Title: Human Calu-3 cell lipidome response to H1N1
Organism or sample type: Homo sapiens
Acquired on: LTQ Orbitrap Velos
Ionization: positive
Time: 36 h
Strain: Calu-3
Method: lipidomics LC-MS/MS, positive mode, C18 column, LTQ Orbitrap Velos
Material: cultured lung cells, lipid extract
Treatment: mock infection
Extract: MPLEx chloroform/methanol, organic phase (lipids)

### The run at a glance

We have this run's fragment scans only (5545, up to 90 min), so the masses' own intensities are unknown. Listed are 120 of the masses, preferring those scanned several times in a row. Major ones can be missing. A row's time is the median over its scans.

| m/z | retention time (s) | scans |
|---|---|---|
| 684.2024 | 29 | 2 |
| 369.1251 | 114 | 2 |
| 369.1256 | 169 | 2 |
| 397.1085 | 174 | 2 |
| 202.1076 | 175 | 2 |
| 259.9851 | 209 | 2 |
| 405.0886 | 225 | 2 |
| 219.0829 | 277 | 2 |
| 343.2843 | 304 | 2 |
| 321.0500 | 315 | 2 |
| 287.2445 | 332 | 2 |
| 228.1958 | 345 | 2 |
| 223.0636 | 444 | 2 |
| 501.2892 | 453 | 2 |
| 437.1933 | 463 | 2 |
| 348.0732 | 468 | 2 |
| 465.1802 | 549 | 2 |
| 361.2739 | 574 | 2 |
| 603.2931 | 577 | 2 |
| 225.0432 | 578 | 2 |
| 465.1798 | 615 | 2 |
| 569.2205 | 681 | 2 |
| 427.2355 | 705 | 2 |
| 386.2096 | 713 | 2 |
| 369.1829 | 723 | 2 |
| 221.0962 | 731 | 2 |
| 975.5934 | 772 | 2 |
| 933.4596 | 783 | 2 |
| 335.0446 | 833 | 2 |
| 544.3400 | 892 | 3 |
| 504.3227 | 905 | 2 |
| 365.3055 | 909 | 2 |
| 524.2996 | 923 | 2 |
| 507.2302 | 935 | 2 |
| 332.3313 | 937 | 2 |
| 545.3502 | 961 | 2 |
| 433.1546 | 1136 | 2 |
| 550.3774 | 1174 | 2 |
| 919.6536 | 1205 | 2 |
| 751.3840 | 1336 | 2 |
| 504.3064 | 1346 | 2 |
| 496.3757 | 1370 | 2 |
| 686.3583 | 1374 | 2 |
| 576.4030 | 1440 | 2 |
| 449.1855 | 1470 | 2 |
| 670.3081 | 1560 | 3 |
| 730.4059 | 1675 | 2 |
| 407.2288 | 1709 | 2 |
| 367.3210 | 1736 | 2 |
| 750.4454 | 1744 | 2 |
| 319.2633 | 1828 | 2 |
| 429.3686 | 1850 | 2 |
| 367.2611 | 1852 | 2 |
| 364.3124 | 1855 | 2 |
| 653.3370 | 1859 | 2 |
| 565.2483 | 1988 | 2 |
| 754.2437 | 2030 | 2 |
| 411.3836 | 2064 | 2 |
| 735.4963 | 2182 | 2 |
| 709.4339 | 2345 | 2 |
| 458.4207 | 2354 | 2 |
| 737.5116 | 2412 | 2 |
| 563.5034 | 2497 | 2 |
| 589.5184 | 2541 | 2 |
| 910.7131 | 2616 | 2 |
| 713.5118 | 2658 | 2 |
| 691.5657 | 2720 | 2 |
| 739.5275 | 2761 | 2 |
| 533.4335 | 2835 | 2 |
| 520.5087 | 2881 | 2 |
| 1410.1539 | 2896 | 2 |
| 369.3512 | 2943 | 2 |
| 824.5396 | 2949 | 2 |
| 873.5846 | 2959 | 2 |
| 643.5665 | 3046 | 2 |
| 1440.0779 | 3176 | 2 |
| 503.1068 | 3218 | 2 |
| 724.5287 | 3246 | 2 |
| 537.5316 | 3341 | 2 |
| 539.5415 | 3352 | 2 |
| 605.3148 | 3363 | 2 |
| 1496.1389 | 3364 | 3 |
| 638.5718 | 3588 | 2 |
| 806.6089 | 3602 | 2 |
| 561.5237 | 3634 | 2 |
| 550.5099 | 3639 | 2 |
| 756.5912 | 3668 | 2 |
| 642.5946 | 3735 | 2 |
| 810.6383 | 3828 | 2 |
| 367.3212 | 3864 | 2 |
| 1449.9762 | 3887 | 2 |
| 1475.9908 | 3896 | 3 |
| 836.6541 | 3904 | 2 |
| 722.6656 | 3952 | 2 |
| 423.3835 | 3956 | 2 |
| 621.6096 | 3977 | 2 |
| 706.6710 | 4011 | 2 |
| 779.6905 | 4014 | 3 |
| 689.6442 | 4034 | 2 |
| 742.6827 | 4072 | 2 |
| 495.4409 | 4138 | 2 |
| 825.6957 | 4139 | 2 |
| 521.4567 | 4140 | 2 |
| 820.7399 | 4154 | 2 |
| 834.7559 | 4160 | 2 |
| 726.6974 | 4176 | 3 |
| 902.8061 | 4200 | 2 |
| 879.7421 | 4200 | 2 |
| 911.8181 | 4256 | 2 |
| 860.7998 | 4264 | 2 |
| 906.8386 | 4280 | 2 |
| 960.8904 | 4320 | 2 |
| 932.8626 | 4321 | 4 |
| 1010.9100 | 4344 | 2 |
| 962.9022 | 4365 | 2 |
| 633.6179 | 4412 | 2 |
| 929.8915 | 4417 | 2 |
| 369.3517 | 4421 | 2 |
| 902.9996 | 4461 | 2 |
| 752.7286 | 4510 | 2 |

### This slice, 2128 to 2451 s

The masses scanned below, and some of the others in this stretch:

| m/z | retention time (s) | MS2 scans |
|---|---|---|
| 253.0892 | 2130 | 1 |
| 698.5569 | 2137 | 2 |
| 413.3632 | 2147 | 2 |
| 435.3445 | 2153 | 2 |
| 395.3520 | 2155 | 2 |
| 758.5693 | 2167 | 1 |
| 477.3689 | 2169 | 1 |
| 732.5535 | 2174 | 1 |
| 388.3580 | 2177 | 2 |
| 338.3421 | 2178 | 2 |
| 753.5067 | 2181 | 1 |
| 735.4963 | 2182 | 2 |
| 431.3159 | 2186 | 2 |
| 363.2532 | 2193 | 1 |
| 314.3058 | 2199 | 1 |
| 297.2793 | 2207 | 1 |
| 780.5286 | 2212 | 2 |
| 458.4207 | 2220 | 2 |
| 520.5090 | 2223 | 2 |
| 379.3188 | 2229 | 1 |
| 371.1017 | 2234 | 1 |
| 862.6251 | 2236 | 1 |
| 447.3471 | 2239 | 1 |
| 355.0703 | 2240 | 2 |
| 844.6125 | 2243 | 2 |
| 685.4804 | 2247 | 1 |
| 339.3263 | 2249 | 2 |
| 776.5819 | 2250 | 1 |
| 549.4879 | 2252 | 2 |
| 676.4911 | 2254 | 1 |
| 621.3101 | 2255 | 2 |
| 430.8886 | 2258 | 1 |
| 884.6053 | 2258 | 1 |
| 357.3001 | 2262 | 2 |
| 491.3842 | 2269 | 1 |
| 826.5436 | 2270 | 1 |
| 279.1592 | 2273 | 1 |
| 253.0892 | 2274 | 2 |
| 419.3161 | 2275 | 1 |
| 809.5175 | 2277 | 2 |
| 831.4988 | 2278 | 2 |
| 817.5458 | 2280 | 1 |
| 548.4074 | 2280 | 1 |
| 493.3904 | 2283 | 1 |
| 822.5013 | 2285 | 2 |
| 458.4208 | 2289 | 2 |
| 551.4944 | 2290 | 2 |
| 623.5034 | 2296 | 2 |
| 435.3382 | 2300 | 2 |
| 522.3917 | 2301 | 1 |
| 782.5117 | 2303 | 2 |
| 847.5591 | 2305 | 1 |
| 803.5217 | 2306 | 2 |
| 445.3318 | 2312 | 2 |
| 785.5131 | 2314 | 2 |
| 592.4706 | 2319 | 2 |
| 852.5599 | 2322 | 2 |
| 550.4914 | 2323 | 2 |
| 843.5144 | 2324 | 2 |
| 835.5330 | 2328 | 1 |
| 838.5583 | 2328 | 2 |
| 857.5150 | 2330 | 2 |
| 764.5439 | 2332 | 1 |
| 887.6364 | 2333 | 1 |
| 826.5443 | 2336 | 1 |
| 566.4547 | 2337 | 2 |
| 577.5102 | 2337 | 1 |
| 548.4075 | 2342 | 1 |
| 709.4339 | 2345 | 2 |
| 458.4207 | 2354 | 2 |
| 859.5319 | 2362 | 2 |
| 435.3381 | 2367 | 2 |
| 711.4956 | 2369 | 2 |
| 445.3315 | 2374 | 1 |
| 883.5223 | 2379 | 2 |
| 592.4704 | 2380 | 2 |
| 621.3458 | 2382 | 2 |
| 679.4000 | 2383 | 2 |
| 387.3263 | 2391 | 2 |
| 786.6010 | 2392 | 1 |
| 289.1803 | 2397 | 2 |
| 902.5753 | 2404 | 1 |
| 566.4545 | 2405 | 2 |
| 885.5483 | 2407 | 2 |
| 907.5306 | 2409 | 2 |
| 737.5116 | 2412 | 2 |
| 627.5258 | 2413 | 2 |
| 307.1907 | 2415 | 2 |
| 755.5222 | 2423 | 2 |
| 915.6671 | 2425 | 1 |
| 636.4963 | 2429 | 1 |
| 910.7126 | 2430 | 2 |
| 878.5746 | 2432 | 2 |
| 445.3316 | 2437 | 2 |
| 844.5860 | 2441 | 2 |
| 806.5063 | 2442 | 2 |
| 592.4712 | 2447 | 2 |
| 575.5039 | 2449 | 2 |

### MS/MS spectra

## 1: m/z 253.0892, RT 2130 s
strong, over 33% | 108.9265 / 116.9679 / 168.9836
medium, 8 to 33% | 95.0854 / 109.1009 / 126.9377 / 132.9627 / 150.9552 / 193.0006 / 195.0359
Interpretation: Small ions: 109.1009 C8H13+, 95.0854 C7H11+. No formula scored well. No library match.

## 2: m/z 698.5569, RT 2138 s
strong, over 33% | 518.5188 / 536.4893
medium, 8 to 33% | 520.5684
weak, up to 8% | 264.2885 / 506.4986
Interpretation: The ion is C40H76NO8+. This scan alone may not settle the call.

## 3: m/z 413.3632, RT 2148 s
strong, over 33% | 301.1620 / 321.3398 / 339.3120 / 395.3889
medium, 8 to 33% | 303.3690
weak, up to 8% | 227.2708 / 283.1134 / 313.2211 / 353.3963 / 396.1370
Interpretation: Best ion formula, uncertain: C25H49O4+. This scan alone may not settle the call.

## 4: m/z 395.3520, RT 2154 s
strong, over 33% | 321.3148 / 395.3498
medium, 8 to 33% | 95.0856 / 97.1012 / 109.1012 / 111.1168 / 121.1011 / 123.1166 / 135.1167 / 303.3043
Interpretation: Tentatively the lipid MG 22:1 (C25H48O4, [M+H-H2O]+). (p = 0.91).
Peak assignments: 95.0856 C7H11+; 97.1012 C7H13+; 109.1012 C8H13+; 111.1168 C8H15+; 121.1011 C9H13+; 123.1166 C9H15+; 135.1167 C10H15+; 303.3043 C22H39+ loss of C3H8O3; 321.3148 C22H41O+ loss of C3H6O2; 395.3498 C25H47O3+ (precursor)

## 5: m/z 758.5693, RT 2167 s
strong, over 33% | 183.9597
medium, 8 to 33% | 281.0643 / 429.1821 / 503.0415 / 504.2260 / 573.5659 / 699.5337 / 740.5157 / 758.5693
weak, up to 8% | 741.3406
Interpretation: Best ion formula, uncertain: C42H81NO8P+. This scan alone may not settle the call. Much of the strong signal is not assigned to this ion.

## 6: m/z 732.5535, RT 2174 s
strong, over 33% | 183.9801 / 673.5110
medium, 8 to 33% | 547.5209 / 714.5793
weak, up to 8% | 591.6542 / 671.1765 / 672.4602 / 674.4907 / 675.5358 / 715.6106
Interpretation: Best ion formula, uncertain: C40H79NO8P+. (p = 0.53). Class: Glycerophospholipids.
Peak assignments: 547.5209 C33H72O3P+

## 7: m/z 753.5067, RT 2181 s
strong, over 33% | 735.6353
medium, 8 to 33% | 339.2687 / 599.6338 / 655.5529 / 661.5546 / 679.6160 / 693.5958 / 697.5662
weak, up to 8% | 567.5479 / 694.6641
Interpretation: Best ion formula, uncertain: C42H74O9P+. Much of the strong signal is not assigned to this ion.

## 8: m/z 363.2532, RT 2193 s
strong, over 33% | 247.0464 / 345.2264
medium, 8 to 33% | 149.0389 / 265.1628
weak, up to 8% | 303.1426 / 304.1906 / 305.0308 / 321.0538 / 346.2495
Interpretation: The ion is C22H35O4+. This scan alone may not settle the call. Much of the strong signal is not assigned to this ion.

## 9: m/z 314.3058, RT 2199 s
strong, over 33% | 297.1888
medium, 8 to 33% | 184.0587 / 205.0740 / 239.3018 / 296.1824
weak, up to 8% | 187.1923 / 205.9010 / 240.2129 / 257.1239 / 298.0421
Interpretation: Best ion formula, uncertain: C19H40NO2+.

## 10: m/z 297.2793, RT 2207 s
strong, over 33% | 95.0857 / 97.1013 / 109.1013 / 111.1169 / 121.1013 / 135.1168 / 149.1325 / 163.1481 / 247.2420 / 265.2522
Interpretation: C19H37O2+; most likely C19H36O2 as [M+H]+. No structure assigned. (p = 0.83). Class: Fatty Acyls.
Peak assignments: 95.0857 C7H11+; 97.1013 C7H13+; 109.1013 C8H13+; 111.1169 C8H15+; 121.1013 C9H13+; 135.1168 C10H15+; 149.1325 C11H17+; 163.1481 C12H19+; 247.2420 C18H31+; 265.2522 C18H33O+ loss of CH4O

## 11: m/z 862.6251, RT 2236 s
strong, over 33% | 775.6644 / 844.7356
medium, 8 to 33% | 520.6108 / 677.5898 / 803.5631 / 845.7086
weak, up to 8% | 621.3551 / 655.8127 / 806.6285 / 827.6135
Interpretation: Best ion formula, uncertain: C46H88NO13+. This scan alone may not settle the call. Much of the strong signal is not assigned to this ion.

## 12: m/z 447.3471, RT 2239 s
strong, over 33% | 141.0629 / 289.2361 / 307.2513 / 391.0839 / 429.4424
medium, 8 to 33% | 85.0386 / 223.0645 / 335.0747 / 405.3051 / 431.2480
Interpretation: Best ion formula, uncertain: C28H47O4+.

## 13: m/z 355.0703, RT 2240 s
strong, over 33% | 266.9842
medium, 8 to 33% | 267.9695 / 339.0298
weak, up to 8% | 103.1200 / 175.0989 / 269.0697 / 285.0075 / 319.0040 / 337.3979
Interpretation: Likely siloxane background ion. This scan alone may not settle the call. (p = 0.93)

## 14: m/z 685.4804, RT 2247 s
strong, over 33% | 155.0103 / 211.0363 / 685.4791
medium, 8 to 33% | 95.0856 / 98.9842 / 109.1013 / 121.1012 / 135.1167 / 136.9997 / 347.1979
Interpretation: Likely the lipid PA 35:3 (C38H69O8P, [M+H]+). (p = 0.72).
Peak assignments: 95.0856 C7H11+; 98.9842 H4O4P+; 109.1013 C8H13+; 121.1012 C9H13+; 135.1167 C10H15+; 136.9997 C3H6O4P+; 155.0103 C3H8O5P+; 211.0363 C6H12O6P+; 347.1979 C17H32O5P+; 685.4791 C38H70O8P+ (precursor)

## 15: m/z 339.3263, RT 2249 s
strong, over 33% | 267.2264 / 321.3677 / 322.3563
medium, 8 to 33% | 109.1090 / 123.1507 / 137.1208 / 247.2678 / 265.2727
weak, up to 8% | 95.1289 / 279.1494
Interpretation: The ion is C22H43O2+. This scan alone may not settle the call. Much of the strong signal is not assigned to this ion.

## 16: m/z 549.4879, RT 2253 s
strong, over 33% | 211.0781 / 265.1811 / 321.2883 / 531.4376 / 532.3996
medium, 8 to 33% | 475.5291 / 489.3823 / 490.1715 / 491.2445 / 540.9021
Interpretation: The ion is C35H65O4+. This scan alone may not settle the call.

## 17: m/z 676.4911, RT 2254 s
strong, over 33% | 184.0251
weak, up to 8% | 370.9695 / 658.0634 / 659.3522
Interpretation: Best ion formula, uncertain: C36H71NO8P+. This scan alone may not settle the call.

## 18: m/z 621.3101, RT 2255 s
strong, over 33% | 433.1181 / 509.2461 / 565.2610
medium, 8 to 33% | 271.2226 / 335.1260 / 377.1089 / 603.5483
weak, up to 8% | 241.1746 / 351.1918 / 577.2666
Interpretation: The ion is C33H51O7P2+. This scan alone may not settle the call.

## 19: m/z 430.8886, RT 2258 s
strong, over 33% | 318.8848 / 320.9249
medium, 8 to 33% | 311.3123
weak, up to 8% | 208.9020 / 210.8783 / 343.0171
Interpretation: Likely inorganic or metal-containing ion. (p = 0.80)

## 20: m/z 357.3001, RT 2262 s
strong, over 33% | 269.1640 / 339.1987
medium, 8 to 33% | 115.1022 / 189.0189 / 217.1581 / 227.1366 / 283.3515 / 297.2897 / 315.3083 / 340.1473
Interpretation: Best ion formula, uncertain: C21H41O4+. This scan alone may not settle the call.

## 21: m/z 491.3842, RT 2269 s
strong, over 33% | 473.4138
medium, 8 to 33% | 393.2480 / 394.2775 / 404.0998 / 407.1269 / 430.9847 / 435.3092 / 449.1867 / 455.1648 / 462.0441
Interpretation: Best ion formula, uncertain: C29H51N2O4+. This scan alone may not settle the call. Much of the strong signal is not assigned to this ion.

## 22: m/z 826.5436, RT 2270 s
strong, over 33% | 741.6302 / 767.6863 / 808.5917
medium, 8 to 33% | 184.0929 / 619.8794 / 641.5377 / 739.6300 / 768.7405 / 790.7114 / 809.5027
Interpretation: Best ion formula, uncertain: C41H81NO13P+. This ion alone may not settle the call.

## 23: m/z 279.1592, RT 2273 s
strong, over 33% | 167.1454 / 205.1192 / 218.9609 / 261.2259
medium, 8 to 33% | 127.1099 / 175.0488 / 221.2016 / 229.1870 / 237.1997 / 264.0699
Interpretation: The ion is C16H23O4+. This scan alone may not settle the call.

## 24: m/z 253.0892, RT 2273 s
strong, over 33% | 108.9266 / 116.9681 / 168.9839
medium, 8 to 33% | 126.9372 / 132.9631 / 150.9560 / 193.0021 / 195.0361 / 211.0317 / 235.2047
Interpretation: No formula scored well. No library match.

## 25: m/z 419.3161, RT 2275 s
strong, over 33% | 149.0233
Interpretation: C26H43O4+; most likely C26H42O4 as [M+H]+. No structure assigned. (p = 0.77).
Peak assignments: 149.0233 C8H5O3+
Possible structures for C26H42O4 [M+H]+ (probability): Diisononyl phthalate, CC(C)CCCCCCOC(=O)c1ccccc1C(=O)OCCCCCCC(C)C: 27%; Octyl decyl phthalate, CCCCCCCCCCOC(=O)c1ccccc1C(=O)OCCCCCCCC: 4%; 2-O-(5-methylhexyl) 1-O-undecyl benzene-1,2-dicarboxylate, CCCCCCCCCCCOC(=O)c1ccccc1C(=O)OCCCCC(C)C: 4%; 1-O-dodecyl 2-O-(4-methylpentyl) benzene-1,2-dicarboxylate, CCCCCCCCCCCCOC(=O)c1ccccc1C(=O)OCCCC(C)C: 3%; Dinonyl phthalate, CCCCCCCCCOC(=O)c1ccccc1C(=O)OCCCCCCCCC: 3%; none of these: 59%

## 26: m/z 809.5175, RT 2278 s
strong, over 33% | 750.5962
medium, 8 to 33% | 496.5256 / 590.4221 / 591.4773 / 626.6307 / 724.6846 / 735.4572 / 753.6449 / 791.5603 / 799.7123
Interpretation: The ion is C41H78O13P+. This ion alone may not settle the call.

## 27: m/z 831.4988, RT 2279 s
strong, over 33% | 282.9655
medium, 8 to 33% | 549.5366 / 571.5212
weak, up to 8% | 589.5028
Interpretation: The ion is C41H77NaO13P+. This scan alone may not settle the call.

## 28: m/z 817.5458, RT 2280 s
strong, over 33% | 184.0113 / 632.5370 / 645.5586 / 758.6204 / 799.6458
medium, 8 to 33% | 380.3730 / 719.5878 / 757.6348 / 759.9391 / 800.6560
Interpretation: Best ion formula, uncertain: C48H73N4O7+. This ion alone may not settle the call.

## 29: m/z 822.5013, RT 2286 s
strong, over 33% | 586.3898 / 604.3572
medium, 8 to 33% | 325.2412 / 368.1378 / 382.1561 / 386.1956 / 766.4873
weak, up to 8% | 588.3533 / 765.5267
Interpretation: C48H69N3NaO7+; most likely C48H69N3O7 as [M+Na]+. No structure assigned. This scan alone may not settle the call. (p = 0.83).
Peak assignments: 386.1956 C22H28NO5+; 586.3898 C38H52NO4+; 766.4873 C46H67N2NaO6+•
Possible structures for C48H69N3O7 [M+Na]+ (probability): CC(C)(C)c1cc(Cn2c(=O)n(Cc3cc(C(C)(C)C)c(O)c(C(C)(C)C)c3)c(=O)n(Cc3cc(C(C)(C)C)c(O)c(C(C)(C)CO)c3)c2=O)cc(C(C)(C)C)c1O (in silico): 5%; CC(C)(C)c1cc(Cn2c(=O)n(Cc3cc(C(C)(C)C)c(O)c(C(C)(C)C)c3)c(=O)n(C(O)c3cc(C(C)(C)C)c(O)c(C(C)(C)C)c3)c2=O)cc(C(C)(C)C)c1O (in silico): 3%; CC(C)(C)c1cc(Cn2c(=O)n(Cc3cc(C(C)(C)C)c(O)c(C(C)(C)C)c3)c(=O)n(Cc3cc(C(C)(C)C)c(O)c(C(C)(C)C)c3O)c2=O)cc(C(C)(C)C)c1O (in silico): 3%; none of these: 89%

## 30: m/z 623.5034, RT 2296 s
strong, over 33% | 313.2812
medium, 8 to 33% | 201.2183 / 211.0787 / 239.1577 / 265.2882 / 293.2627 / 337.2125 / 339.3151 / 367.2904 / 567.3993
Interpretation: The ion is C41H67O4+. This scan alone may not settle the call. Much of the strong signal is not assigned to this ion.

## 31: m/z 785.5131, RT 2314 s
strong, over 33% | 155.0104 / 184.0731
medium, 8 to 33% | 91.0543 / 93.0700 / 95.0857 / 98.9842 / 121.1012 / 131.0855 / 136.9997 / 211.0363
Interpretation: Small ions: 131.0855 C10H11+, 121.1012 C9H13+, 95.0857 C7H11+, 93.0700 C7H9+, 91.0543 C7H7+. No formula scored well. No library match.

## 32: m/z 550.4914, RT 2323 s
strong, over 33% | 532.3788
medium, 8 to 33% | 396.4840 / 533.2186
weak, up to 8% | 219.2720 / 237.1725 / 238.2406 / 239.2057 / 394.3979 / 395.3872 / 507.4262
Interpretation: Best ion formula, uncertain: C35H65O4+. The selected precursor is its M+1 isotope peak.

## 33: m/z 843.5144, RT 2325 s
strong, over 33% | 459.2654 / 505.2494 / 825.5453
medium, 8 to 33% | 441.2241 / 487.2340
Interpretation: The ion is C46H77NaO10P+. This scan alone may not settle the call.

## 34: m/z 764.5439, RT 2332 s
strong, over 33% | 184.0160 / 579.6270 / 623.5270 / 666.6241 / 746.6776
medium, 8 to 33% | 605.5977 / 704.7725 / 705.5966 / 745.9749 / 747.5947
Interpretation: Best ion formula, uncertain: C40H79NO10P+. Much of the strong signal is not assigned to this ion.

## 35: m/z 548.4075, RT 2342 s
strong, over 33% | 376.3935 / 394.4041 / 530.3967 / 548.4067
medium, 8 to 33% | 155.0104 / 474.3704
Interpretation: Tentatively the lipid LPE O-24:2 (C29H58NO6P, [M+H]+). This spectrum alone may not be enough to confirm it. (p = 0.50).
Peak assignments: 155.0104 C3H8O5P+; 376.3935 C26H50N+; 394.4041 C26H52NO+; 474.3704 C26H53NO4P+ loss of C3H6O2; 530.3967 C29H57NO5P+ loss of H2O; 548.4067 C29H59NO6P+ (precursor)

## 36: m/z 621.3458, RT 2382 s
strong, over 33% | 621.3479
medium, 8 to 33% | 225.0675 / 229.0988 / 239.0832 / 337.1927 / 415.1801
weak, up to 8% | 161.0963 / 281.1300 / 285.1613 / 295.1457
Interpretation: Candidate ion formulas, none certain: C34H55O6P2+ 0.29. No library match.

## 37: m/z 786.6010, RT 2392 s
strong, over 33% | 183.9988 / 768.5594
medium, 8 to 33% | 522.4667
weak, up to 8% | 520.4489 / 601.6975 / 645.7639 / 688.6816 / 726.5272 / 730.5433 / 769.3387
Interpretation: Best ion formula, uncertain: C44H85NO8P+.

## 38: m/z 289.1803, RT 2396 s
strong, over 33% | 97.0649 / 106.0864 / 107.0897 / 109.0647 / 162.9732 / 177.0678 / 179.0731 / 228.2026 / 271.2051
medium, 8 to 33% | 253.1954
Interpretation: Best ion formula, uncertain: C18H25O3+. This ion alone may not settle the call.

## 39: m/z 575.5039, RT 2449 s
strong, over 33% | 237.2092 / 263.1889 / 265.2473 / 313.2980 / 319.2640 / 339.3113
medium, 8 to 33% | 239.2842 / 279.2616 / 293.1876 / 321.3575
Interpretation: Best ion formula, uncertain: C37H67O4+.

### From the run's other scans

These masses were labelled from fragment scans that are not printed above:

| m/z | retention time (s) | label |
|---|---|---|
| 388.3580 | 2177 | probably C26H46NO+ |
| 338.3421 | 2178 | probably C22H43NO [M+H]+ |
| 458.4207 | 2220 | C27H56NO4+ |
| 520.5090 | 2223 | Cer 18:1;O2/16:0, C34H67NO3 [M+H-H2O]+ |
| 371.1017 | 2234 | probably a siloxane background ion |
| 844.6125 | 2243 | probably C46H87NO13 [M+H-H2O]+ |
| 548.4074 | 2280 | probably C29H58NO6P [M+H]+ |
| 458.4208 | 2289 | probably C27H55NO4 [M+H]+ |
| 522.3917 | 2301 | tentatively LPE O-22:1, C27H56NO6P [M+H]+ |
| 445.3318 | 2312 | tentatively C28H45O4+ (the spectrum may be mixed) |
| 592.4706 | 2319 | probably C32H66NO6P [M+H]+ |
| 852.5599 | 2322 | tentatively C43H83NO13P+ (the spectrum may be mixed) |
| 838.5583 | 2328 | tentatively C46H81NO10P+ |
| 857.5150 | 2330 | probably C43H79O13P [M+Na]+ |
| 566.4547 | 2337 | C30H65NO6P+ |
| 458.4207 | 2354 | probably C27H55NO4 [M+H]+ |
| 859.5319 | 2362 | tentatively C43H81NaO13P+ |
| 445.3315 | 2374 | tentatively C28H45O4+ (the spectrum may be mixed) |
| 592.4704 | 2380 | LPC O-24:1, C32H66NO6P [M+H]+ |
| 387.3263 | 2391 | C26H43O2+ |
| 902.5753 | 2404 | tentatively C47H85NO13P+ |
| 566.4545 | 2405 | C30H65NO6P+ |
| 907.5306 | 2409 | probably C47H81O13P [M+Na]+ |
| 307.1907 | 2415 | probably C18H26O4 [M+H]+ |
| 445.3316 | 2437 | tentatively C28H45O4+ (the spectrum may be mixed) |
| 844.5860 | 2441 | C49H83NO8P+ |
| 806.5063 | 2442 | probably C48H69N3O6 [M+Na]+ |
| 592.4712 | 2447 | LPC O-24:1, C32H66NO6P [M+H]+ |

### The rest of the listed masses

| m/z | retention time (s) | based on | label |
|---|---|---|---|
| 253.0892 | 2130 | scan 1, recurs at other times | not assigned (perhaps background, or a peak's tail) |
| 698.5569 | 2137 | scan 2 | probably C40H76NO8+ |
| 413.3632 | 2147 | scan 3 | tentatively C25H49O4+ |
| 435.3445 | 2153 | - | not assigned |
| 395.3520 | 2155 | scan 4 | tentatively MG 22:1, C25H48O4 [M+H-H2O]+ |
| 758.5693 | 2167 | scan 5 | tentatively C42H81NO8P+ (the spectrum may be mixed) |
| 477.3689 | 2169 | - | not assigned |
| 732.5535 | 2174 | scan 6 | tentatively C40H79NO8P+ |
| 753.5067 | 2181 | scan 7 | tentatively C42H74O9P+ (the spectrum may be mixed) |
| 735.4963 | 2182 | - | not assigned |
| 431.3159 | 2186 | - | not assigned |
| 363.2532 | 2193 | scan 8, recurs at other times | probably C22H35O4+ (the spectrum may be mixed) (perhaps background, or a peak's tail) |
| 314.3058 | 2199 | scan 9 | tentatively C19H40NO2+ |
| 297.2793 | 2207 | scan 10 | probably C19H36O2 [M+H]+ |
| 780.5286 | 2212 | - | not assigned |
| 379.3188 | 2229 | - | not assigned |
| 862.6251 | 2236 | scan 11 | tentatively C46H88NO13+ (the spectrum may be mixed) |
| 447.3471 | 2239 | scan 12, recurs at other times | tentatively C28H47O4+ (perhaps background, or a peak's tail) |
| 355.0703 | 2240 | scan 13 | probably a siloxane background ion |
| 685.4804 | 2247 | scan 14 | likely PA 35:3, C38H69O8P [M+H]+ |
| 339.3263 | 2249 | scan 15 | probably C22H43O2+ (the spectrum may be mixed) |
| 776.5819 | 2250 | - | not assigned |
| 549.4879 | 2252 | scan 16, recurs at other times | probably C35H65O4+ (perhaps background, or a peak's tail) |
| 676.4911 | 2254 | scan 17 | tentatively C36H71NO8P+ |
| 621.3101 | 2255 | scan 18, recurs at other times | probably C33H51O7P2+ (perhaps background, or a peak's tail) |
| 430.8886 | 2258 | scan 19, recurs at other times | probably an inorganic or metal-containing ion (perhaps background, or a peak's tail) |
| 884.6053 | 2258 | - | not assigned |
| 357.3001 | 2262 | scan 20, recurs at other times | tentatively C21H41O4+ (perhaps background, or a peak's tail) |
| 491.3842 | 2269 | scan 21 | tentatively C29H51N2O4+ (the spectrum may be mixed) |
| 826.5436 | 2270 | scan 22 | tentatively C41H81NO13P+ |
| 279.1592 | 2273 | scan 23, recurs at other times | probably C16H23O4+ (perhaps background, or a peak's tail) |
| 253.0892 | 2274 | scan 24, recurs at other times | not assigned (perhaps background, or a peak's tail) |
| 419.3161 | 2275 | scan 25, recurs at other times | probably C26H42O4 [M+H]+ (perhaps background, or a peak's tail) |
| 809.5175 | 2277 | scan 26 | probably C41H78O13P+ |
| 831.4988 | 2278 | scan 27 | probably C41H77NaO13P+ |
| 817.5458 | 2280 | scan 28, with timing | probably [M+NH4]+ of the molecule that gives 822.5013 (C48H69N3O7) |
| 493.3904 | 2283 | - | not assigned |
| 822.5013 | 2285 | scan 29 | probably C48H69N3O7 [M+Na]+ |
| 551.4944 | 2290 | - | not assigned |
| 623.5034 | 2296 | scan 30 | probably C41H67O4+ (the spectrum may be mixed) |
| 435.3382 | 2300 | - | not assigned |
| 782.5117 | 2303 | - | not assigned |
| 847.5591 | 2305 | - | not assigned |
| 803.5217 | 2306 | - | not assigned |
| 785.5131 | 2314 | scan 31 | not assigned |
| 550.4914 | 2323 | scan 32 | perhaps an isotope peak of C35H65O4+ |
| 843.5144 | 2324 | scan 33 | probably C46H77NaO10P+ |
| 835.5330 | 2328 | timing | probably [M+H]+ of the molecule that gives 857.5150 (C43H79O13P) |
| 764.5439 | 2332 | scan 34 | tentatively C40H79NO10P+ (the spectrum may be mixed) |
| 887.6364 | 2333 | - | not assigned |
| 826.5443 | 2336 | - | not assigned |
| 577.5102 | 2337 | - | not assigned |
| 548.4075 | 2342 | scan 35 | tentatively LPE O-24:2, C29H58NO6P [M+H]+ |
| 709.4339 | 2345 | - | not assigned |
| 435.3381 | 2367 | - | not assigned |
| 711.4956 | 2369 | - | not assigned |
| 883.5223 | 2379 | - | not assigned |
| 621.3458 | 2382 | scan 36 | not assigned |
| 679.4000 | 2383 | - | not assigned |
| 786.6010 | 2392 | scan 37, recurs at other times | tentatively C44H85NO8P+ (perhaps background, or a peak's tail) |
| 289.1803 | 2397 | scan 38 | tentatively C18H25O3+ |
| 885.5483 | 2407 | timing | probably [M+H]+ of the molecule that gives 907.5306 (C47H81O13P) |
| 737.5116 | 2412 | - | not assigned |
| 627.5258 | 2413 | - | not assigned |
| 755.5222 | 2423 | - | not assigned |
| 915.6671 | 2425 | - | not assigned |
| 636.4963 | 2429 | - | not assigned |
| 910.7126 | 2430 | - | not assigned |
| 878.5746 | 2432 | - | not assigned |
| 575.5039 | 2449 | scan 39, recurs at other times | tentatively C37H67O4+ (perhaps background, or a peak's tail) |

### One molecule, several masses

- At 2285 s, 2 masses probably come from one molecule, C48H69N3O7: 822.5013 [M+Na]+ and 817.5458 [M+NH4]+.
- At 2330 s, 2 masses probably come from one molecule, C43H79O13P: 857.5150 [M+Na]+ and 835.5330 [M+H]+.
- At 2409 s, 2 masses probably come from one molecule, C47H81O13P: 907.5306 [M+Na]+ and 885.5483 [M+H]+.